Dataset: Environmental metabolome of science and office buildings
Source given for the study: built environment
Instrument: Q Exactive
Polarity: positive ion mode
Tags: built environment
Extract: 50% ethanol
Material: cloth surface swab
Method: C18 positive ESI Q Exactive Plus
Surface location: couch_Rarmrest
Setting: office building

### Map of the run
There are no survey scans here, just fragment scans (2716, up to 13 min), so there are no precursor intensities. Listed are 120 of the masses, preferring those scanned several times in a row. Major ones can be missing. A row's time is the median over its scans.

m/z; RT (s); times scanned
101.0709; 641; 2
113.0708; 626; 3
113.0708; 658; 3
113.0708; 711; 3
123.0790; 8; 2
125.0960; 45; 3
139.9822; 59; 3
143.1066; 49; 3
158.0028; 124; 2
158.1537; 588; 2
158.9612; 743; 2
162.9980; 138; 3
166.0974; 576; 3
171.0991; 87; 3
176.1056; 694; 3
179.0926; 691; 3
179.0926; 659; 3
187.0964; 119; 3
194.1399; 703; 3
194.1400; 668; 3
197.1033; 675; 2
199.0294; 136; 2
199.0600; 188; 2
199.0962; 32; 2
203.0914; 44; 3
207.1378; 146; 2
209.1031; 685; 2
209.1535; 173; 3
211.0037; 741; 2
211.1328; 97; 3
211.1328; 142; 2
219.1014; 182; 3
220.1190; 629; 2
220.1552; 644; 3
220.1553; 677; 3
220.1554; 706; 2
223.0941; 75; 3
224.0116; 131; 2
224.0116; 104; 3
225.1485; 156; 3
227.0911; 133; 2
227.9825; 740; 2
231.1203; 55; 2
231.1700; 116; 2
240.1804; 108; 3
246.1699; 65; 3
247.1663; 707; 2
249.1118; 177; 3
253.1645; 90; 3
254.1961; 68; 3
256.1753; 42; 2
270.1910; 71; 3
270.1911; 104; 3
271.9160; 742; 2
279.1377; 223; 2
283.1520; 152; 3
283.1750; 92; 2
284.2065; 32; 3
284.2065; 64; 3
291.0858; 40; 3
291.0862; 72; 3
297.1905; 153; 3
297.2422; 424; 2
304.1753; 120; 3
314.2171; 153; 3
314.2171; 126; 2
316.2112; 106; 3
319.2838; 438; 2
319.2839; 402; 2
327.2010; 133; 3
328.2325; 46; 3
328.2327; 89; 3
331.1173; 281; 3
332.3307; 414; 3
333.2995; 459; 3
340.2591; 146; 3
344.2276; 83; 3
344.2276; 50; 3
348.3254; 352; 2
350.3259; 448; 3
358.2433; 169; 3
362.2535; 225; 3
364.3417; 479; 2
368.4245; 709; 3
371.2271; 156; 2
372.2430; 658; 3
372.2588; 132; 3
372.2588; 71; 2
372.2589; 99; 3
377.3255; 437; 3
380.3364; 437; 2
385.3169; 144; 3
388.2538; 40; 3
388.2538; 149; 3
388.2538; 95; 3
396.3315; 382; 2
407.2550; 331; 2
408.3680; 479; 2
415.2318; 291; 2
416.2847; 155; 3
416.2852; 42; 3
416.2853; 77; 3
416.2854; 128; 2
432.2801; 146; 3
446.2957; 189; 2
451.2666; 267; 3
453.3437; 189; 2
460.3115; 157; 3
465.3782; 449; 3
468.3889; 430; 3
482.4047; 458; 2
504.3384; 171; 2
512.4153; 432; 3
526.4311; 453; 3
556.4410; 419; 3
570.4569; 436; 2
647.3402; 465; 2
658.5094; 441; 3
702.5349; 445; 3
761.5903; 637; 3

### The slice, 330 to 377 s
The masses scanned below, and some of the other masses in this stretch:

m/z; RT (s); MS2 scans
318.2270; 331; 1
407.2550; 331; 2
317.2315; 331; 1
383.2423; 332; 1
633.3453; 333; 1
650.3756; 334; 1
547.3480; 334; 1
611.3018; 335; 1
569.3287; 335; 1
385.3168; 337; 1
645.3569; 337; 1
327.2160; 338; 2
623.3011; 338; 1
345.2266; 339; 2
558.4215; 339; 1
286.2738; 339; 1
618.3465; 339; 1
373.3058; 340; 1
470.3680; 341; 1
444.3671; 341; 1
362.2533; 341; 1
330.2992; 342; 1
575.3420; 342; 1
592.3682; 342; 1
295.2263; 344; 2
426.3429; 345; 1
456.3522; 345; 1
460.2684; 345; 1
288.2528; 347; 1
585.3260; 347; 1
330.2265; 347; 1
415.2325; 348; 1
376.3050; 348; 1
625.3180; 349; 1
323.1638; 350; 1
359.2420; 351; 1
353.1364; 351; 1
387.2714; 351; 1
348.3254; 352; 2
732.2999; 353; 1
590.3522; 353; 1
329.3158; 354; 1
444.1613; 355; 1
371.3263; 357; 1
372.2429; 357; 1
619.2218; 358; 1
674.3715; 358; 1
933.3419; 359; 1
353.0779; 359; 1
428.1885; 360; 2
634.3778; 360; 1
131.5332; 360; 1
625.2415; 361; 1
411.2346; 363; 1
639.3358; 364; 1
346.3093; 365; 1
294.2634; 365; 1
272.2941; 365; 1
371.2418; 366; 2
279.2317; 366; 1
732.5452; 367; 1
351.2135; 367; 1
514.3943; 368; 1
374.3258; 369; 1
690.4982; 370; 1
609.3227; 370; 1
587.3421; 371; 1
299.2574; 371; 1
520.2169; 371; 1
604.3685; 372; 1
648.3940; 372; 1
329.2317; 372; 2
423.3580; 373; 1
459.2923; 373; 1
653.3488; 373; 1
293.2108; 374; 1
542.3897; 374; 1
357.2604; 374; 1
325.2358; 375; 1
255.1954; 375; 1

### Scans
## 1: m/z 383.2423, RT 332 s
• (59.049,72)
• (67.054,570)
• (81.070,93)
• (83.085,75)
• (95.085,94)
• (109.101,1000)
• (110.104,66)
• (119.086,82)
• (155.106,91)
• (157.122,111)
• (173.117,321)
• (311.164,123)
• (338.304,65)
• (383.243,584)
Best ion formula, uncertain: C21H35O6+. Another ion of the same compound would help confirm this. (p = 0.56)

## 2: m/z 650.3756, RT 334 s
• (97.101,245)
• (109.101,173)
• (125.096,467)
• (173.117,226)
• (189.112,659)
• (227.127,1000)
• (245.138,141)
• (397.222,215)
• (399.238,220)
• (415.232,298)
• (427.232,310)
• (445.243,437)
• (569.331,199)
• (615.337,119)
Assigned ions: 227.127 C12H19O4+, 189.112 C9H17O4+, 125.096 C8H13O+. Best ion formula, uncertain: C31H56NO13+.

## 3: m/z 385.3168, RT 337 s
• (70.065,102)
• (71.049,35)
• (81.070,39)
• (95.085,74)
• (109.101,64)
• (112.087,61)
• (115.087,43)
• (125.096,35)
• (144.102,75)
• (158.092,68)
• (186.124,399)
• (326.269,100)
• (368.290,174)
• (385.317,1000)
[M+H]+ of C20H40N4O3; probably Ethyl lauroyl arginate, CCCCCCCCCCCC(=O)NC(CCCN=C(N)N)C(=O)OCC or a near isomer. (p = 0.75) Class: Carboxylic acids and derivatives.

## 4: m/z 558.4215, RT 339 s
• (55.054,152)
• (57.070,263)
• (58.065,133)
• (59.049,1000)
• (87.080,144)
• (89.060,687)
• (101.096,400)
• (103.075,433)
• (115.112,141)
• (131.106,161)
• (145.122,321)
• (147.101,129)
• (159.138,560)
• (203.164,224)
Assigned ions: 159.138 C9H19O2+, 89.060 C4H9O2+, 59.049 C3H7O+. C27H60NO10+; most likely C27H56O10 as [M+NH4]+. No structure assigned. (p = 0.95)

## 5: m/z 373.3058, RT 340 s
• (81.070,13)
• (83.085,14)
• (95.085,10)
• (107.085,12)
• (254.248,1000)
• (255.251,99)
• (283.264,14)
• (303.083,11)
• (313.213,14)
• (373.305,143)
[M+H]+ of C20H40N2O4; a weak lead is CCCCCCCCCCCCCC(=O)NCCN(CCO)CC(=O)O or something close to it. (p = 0.51) Class: Carboxylic acids and derivatives.

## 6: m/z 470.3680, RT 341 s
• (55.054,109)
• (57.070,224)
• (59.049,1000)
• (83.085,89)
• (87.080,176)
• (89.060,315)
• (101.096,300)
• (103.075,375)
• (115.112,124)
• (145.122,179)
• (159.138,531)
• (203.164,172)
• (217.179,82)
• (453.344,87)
C23H52NO8+; most likely C23H48O8 as [M+NH4]+. No structure assigned. (p = 0.96). Class: Organooxygen compounds.
Chance of each structure for C23H48O8 [M+NH4]+:
CCCCOCCCOCCOCCOCCOCCOCCOCCOCCCC (in silico) 8%
CCCCCOCCOCCOCCOCCOCCOCCOCCOCCCC 4%
something else 88%

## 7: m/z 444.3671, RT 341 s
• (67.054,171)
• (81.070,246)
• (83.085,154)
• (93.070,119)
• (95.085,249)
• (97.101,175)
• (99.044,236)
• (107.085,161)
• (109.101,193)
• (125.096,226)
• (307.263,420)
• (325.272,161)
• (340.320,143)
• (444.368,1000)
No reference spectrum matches. Ranked ion formulas (unconfirmed): C25H50NO5+ 0.56. Fragments with one fitting formula: 125.096 C8H13O+, 109.101 C8H13+, 99.044 C5H7O2+, 95.085 C7H11+, 81.070 C6H9+.

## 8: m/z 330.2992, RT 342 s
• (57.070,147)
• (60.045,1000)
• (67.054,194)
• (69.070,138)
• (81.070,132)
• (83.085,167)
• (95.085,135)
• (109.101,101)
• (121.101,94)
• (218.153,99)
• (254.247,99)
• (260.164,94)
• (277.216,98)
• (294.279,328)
Fragment formulas: 294.279 C19H36NO+, 67.054 C5H7+, 60.045 C2H6NO+. C19H40NO3+; most likely C19H39NO3 as [M+H]+. No structure assigned. (p = 0.90).
Chance of each structure for C19H39NO3 [M+H]+:
Penaresidin A, CCC(C)C(O)CCCCCCCCCCC1NC(CO)C1O 6%
CCC(C)CC(O)CCCCCCCCCC1NC(CO)C1O 4%
something else 90%

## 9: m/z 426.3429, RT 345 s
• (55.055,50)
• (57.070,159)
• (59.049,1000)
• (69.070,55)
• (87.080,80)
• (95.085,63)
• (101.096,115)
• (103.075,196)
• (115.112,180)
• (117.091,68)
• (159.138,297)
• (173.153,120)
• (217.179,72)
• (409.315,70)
C21H48NO7+; most likely C21H44O7 as [M+NH4]+. No structure assigned. (p = 0.83)

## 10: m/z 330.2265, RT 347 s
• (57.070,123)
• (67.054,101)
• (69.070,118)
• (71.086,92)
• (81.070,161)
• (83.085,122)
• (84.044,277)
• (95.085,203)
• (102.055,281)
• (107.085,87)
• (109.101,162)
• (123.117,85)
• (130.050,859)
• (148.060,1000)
[M+H]+ of C17H31NO5; probably glutamate dodecanoic acid, CCCCCCCCCCCC(=O)NC(CCC(=O)O)C(=O)O or a near isomer. (p = 0.76) Class: Carboxylic acids and derivatives.

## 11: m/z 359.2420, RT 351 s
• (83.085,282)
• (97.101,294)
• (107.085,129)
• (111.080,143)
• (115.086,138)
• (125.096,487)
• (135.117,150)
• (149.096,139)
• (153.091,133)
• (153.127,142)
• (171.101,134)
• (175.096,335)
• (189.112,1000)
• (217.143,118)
C19H35O6+; most likely C19H34O6 as [M+H]+. No structure assigned. (p = 0.98)

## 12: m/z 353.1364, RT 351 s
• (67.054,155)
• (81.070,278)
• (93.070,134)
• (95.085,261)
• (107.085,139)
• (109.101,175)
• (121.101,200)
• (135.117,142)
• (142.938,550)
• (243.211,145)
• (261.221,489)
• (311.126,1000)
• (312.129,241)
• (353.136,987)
Fragment formulas: 311.126 C17H20NaO4+, 121.101 C9H13+, 95.085 C7H11+, 81.070 C6H9+. Best ion formula, uncertain: C19H22NaO5+. (p = 0.73)

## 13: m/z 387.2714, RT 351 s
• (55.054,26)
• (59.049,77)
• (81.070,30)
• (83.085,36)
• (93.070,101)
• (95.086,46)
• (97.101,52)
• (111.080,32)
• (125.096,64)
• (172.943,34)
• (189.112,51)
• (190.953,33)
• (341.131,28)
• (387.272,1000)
C19H40NaO6+; most likely C19H40O6 as [M+Na]+. No structure assigned. (p = 0.87) Class: Organooxygen compounds. Another ion of the same compound would help confirm this.

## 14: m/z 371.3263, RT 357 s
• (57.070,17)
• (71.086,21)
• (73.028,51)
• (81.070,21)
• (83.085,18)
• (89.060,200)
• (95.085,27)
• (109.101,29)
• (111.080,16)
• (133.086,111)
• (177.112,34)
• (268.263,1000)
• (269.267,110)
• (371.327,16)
Formula C21H43N2O3, ion [M]+. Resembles Myristamidopropyl betaine (CCCCCCCCCCCCCC(=O)NCCC[N+](C)(C)CC(=O)O) but not peak for peak; possibly an isomer. Chain isomers are possible.

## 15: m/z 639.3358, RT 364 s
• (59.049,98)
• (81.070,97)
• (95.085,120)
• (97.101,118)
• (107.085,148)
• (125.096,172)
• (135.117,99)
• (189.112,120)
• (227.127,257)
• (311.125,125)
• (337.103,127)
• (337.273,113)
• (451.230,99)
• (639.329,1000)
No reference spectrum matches. No confident formula. Fragments with one fitting formula: 135.117 C10H15+, 125.096 C8H13O+, 107.085 C8H11+, 97.101 C7H13+, 95.085 C7H11+.

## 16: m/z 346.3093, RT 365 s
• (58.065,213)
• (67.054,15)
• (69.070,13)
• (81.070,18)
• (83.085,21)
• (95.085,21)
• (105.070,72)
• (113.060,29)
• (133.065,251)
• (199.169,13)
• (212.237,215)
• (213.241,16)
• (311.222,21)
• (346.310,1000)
Assigned product ions: 212.237 C14H30N+, 133.065 C9H9O+, 105.070 C8H9+, 58.065 C3H8N+. Ion formula C23H40NO+; adduct and structure open. (p = 0.99).
Chance of each structure for C23H40NO [M]+:
CCCCCCCCCCCC[N+](C)(C)Cc1ccc(C(C)=O)cc1 (in silico) 7%
CCCCCCCCCCCC[N+](C)(C)CC(=O)c1ccc(C)cc1 (in silico) 5%
something else 88%

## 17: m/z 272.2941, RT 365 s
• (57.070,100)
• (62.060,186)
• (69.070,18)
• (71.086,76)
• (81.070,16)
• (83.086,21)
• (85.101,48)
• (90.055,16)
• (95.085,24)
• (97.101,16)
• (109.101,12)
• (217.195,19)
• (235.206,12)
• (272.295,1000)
Peaks explained: 71.086 C5H11+, 62.060 C2H8NO+, 57.070 C4H9+. C17H38NO+; most likely C17H37NO as [M+H]+. No structure assigned. (p = 0.95)

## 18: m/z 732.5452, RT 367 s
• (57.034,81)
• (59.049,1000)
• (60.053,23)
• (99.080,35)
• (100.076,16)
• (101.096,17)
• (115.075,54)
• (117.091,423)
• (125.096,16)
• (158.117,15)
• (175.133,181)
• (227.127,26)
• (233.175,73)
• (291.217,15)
PPG (12), CC(O)COC(C)COC(C)COC(C)COC(C)COC(C)COC(C)COC(C)COC(C)COC(C)COC(C)COC(C)CO; C36H74O13, [M+NH4]+. No standard was run. (p = 0.95). Class: Organooxygen compounds.
Chance of each structure for C36H74O13 [M+NH4]+:
PPG (12), CC(O)COC(C)COC(C)COC(C)COC(C)COC(C)COC(C)COC(C)COC(C)COC(C)COC(C)COC(C)CO 95%
something else 5%

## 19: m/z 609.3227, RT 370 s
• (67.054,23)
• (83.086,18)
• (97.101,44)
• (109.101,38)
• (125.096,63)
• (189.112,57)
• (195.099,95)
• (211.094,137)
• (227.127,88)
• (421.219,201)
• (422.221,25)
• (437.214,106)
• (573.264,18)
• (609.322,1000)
Best ion formula, uncertain: C30H50NaO11+.

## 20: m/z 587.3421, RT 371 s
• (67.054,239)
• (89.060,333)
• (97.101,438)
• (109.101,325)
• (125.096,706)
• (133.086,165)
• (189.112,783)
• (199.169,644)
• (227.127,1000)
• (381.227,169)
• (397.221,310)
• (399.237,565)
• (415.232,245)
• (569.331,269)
Fragment formulas: 227.127 C12H19O4+, 199.169 C12H23O2+, 189.112 C9H17O4+, 125.096 C8H13O+. Best ion formula, uncertain: C30H51O11+. (p = 0.62)

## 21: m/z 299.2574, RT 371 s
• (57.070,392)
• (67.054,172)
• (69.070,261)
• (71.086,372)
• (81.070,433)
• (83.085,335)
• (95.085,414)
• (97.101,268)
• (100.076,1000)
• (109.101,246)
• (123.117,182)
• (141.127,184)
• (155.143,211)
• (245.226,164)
Fragment formulas: 95.085 C7H11+, 81.070 C6H9+, 71.086 C5H11+, 57.070 C4H9+. Ion formula C18H35O3+; adduct and structure open. (p = 1.00).
Chance of each structure for C18H34O3 [M+H]+:
FA 18:1+1O, CCCCCCCCC1OC1CCCCCCCC(=O)O 8%
9-Oxooctadecanoic acid, CCCCCCCCCC(=O)CCCCCCCC(=O)O 3%
something else 89%

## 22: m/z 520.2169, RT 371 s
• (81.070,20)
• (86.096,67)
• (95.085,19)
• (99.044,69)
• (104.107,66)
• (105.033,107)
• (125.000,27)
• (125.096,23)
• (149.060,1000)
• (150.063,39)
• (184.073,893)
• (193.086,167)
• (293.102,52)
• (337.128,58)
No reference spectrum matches. Ranked ion formulas (unconfirmed): C26H34NO10+ 0.84. Fragments with one fitting formula: 104.107 C5H14NO+, 99.044 C5H7O2+, 86.096 C5H12N+.

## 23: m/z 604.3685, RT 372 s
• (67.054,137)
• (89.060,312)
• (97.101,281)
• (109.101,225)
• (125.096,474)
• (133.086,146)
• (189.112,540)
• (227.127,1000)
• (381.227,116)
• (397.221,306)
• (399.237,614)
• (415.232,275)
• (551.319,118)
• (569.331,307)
Peaks explained: 399.237 C21H35O7+, 227.127 C12H19O4+. Best ion formula, uncertain: C30H54NO11+.

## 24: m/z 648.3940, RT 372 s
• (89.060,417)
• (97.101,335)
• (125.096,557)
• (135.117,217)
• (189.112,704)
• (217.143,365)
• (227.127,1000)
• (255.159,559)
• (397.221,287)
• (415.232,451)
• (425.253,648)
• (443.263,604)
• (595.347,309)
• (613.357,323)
Best ion formula, uncertain: C32H58NO12+.

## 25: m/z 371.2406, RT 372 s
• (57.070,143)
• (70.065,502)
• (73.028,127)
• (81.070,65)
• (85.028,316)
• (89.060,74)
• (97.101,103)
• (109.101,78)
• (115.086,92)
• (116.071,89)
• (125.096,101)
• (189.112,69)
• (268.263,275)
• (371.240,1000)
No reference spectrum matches. No confident formula. Fragments with one fitting formula: 97.101 C7H13+, 85.028 C4H5O2+, 73.028 C3H5O2+, 70.065 C4H8N+, 57.070 C4H9+. Often a marker: 70.065 (proline immonium); isomers are possible.

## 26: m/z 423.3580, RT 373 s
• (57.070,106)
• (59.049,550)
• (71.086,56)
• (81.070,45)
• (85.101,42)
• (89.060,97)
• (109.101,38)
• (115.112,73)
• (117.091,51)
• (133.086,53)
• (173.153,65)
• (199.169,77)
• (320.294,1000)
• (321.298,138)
Assigned product ions: 320.294 C21H38NO+, 59.049 C3H7O+, 57.070 C4H9+. [M+H]+ of C25H46N2O3; a weak lead is CCCCCC=CCC=CCCCCCCCC(=O)NCCC[N+](C)(C)CC(=O)[O-] or something close to it. (p = 0.60)

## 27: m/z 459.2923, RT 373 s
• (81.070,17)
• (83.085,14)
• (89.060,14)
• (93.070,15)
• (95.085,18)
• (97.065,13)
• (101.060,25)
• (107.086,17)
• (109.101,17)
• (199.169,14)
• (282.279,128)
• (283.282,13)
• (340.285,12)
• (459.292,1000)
C22H44NaO8+; most likely C22H44O8 as [M+Na]+. No structure assigned. Another ion of the same compound would help confirm this. (p = 0.74)

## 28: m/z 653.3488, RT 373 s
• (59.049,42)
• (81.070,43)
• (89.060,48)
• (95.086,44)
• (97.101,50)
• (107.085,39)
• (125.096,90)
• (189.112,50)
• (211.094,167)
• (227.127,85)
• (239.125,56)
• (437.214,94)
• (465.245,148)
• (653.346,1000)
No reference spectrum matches. Ranked ion formulas (unconfirmed): C32H54NaO12+ 0.10. Fragments with one fitting formula: 125.096 C8H13O+, 97.101 C7H13+, 95.086 C7H11+, 89.060 C4H9O2+, 81.070 C6H9+. Often a marker: 89.060 (polyethylene glycol unit); isomers are possible.

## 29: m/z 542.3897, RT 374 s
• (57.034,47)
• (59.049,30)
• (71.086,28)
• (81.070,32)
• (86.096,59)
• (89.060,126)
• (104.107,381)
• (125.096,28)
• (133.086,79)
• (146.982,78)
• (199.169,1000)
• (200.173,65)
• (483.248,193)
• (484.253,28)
Ion formula C26H56NO10+; adduct and structure open. (p = 0.96) Class: Fatty Acyls.

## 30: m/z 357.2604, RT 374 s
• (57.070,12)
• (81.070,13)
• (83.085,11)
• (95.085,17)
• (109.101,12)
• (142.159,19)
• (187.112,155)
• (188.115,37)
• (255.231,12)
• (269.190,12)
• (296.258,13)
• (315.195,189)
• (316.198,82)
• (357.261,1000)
Ion formula C18H38NaO5+; adduct and structure open. Another ion of the same compound would help confirm this.

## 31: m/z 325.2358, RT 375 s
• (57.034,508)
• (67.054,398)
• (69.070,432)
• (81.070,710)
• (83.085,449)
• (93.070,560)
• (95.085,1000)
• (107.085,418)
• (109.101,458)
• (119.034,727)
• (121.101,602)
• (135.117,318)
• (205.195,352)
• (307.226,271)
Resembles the [M+H-H2O]+ spectrum of MG 16:1 (m/z 311.2581); the precursor differs by +O -H2. That gives C19H33O4+. Reads as CH2 oxidized to a carbonyl. The scaffold is a hypothesis.

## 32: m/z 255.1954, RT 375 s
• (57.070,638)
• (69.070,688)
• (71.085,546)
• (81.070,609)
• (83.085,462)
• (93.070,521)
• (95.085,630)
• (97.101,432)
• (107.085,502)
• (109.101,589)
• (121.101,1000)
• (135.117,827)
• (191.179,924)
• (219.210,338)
Ion formula C15H27O3+; adduct and structure open. (p = 0.99)

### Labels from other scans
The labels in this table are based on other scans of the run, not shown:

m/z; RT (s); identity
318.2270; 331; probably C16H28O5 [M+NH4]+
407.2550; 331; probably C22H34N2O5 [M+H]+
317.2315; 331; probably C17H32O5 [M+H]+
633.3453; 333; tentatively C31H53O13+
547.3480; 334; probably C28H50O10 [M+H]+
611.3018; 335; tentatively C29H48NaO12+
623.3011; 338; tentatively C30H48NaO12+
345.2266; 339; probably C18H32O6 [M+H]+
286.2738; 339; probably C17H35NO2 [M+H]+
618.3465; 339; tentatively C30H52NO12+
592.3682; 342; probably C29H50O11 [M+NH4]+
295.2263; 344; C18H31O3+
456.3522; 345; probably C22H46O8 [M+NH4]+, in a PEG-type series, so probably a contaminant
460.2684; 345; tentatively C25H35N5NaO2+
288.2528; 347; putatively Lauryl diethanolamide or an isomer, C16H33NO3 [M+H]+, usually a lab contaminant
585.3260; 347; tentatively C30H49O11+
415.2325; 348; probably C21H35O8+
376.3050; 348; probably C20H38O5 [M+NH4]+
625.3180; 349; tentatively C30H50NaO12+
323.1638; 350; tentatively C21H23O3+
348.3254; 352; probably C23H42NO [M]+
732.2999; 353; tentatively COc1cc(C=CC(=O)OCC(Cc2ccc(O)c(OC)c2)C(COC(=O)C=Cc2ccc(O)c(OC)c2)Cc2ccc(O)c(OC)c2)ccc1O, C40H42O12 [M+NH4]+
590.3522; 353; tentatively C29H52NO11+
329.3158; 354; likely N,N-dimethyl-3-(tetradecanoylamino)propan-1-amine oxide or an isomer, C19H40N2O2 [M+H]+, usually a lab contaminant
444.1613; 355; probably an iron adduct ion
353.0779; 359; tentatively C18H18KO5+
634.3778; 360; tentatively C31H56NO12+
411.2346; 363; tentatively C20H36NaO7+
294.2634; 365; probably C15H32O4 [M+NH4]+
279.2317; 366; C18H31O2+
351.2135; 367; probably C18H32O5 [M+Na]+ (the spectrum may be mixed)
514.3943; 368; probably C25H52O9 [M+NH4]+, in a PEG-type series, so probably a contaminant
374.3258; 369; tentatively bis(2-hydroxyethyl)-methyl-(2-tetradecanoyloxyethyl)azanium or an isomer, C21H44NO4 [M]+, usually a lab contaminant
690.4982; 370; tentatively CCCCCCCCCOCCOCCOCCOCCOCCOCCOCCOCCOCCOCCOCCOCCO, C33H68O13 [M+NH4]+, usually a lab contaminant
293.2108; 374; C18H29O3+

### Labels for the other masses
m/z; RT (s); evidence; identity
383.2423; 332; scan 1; tentatively C21H35O6+
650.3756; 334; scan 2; tentatively C31H56NO13+
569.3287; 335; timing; probably [M+Na]+ of the molecule that gives 547.3480 (C28H50O10)
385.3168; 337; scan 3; likely Ethyl lauroyl arginate or an isomer, C20H40N4O3 [M+H]+
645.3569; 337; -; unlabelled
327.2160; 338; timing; probably [M+H-H2O]+ of the molecule that gives 345.2266 (C18H32O6)
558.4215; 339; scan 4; probably C27H56O10 [M+NH4]+, in a PEG-type series, so probably a contaminant
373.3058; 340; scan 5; tentatively CCCCCCCCCCCCCC(=O)NCCN(CCO)CC(=O)O or an isomer, C20H40N2O4 [M+H]+, usually a lab contaminant
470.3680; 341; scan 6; probably C23H48O8 [M+NH4]+, in a PEG-type series, so probably a contaminant
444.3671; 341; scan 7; unlabelled
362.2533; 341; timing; probably [M+NH4]+ of the molecule that gives 345.2266 (C18H32O6)
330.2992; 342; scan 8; probably C19H39NO3 [M+H]+
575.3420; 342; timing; probably [M+H]+ of the molecule that gives 592.3682 (C29H50O11)
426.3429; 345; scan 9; probably C21H44O7 [M+NH4]+, in a PEG-type series, so probably a contaminant
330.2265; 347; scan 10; likely glutamate dodecanoic acid or an isomer, C17H31NO5 [M+H]+
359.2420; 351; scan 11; probably C19H34O6 [M+H]+
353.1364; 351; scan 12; tentatively C19H22NaO5+
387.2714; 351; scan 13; probably C19H40O6 [M+Na]+
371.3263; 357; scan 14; tentatively Myristamidopropyl betaine or an isomer, C21H43N2O3 [M]+, usually a lab contaminant
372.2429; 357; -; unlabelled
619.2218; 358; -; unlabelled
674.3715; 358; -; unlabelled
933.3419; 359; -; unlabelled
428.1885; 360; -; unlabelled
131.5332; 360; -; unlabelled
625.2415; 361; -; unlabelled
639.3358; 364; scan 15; unlabelled
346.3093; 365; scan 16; C23H40NO+
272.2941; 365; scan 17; probably C17H37NO [M+H]+
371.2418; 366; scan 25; unlabelled
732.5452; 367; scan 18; PPG (12), C36H74O13 [M+NH4]+, usually a lab contaminant
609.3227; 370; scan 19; tentatively C30H50NaO11+
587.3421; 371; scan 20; tentatively C30H51O11+
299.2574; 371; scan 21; C18H35O3+
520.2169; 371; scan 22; unlabelled
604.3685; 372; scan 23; tentatively C30H54NO11+
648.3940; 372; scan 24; tentatively C32H58NO12+
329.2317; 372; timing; probably [M+H]+ of the molecule that gives 351.2135 (C18H32O5)
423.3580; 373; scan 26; tentatively CCCCCC=CCC=CCCCCCCCC(=O)NCCC[N+](C)(C)CC(=O)[O-] or an isomer, C25H46N2O3 [M+H]+
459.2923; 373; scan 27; probably C22H44O8 [M+Na]+
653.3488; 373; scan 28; unlabelled
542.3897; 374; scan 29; C26H56NO10+
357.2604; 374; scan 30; probably C18H38NaO5+
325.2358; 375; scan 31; C19H33O4+
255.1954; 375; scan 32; C15H27O3+

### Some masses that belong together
- At 334 s, 2 masses probably come from one molecule, C28H50O10: 547.3480 [M+H]+ and 569.3287 [M+Na]+.
- At 339 s, 3 masses probably come from one molecule, C18H32O6: 345.2266 [M+H]+, 362.2533 [M+NH4]+ and 327.2160 [M+H-H2O]+.
- At 342 s, 2 masses probably come from one molecule, C29H50O11: 592.3682 [M+NH4]+ and 575.3420 [M+H]+.
- At 367 s, 2 masses probably come from one molecule, C18H32O5: 351.2135 [M+Na]+ and 329.2317 [M+H]+.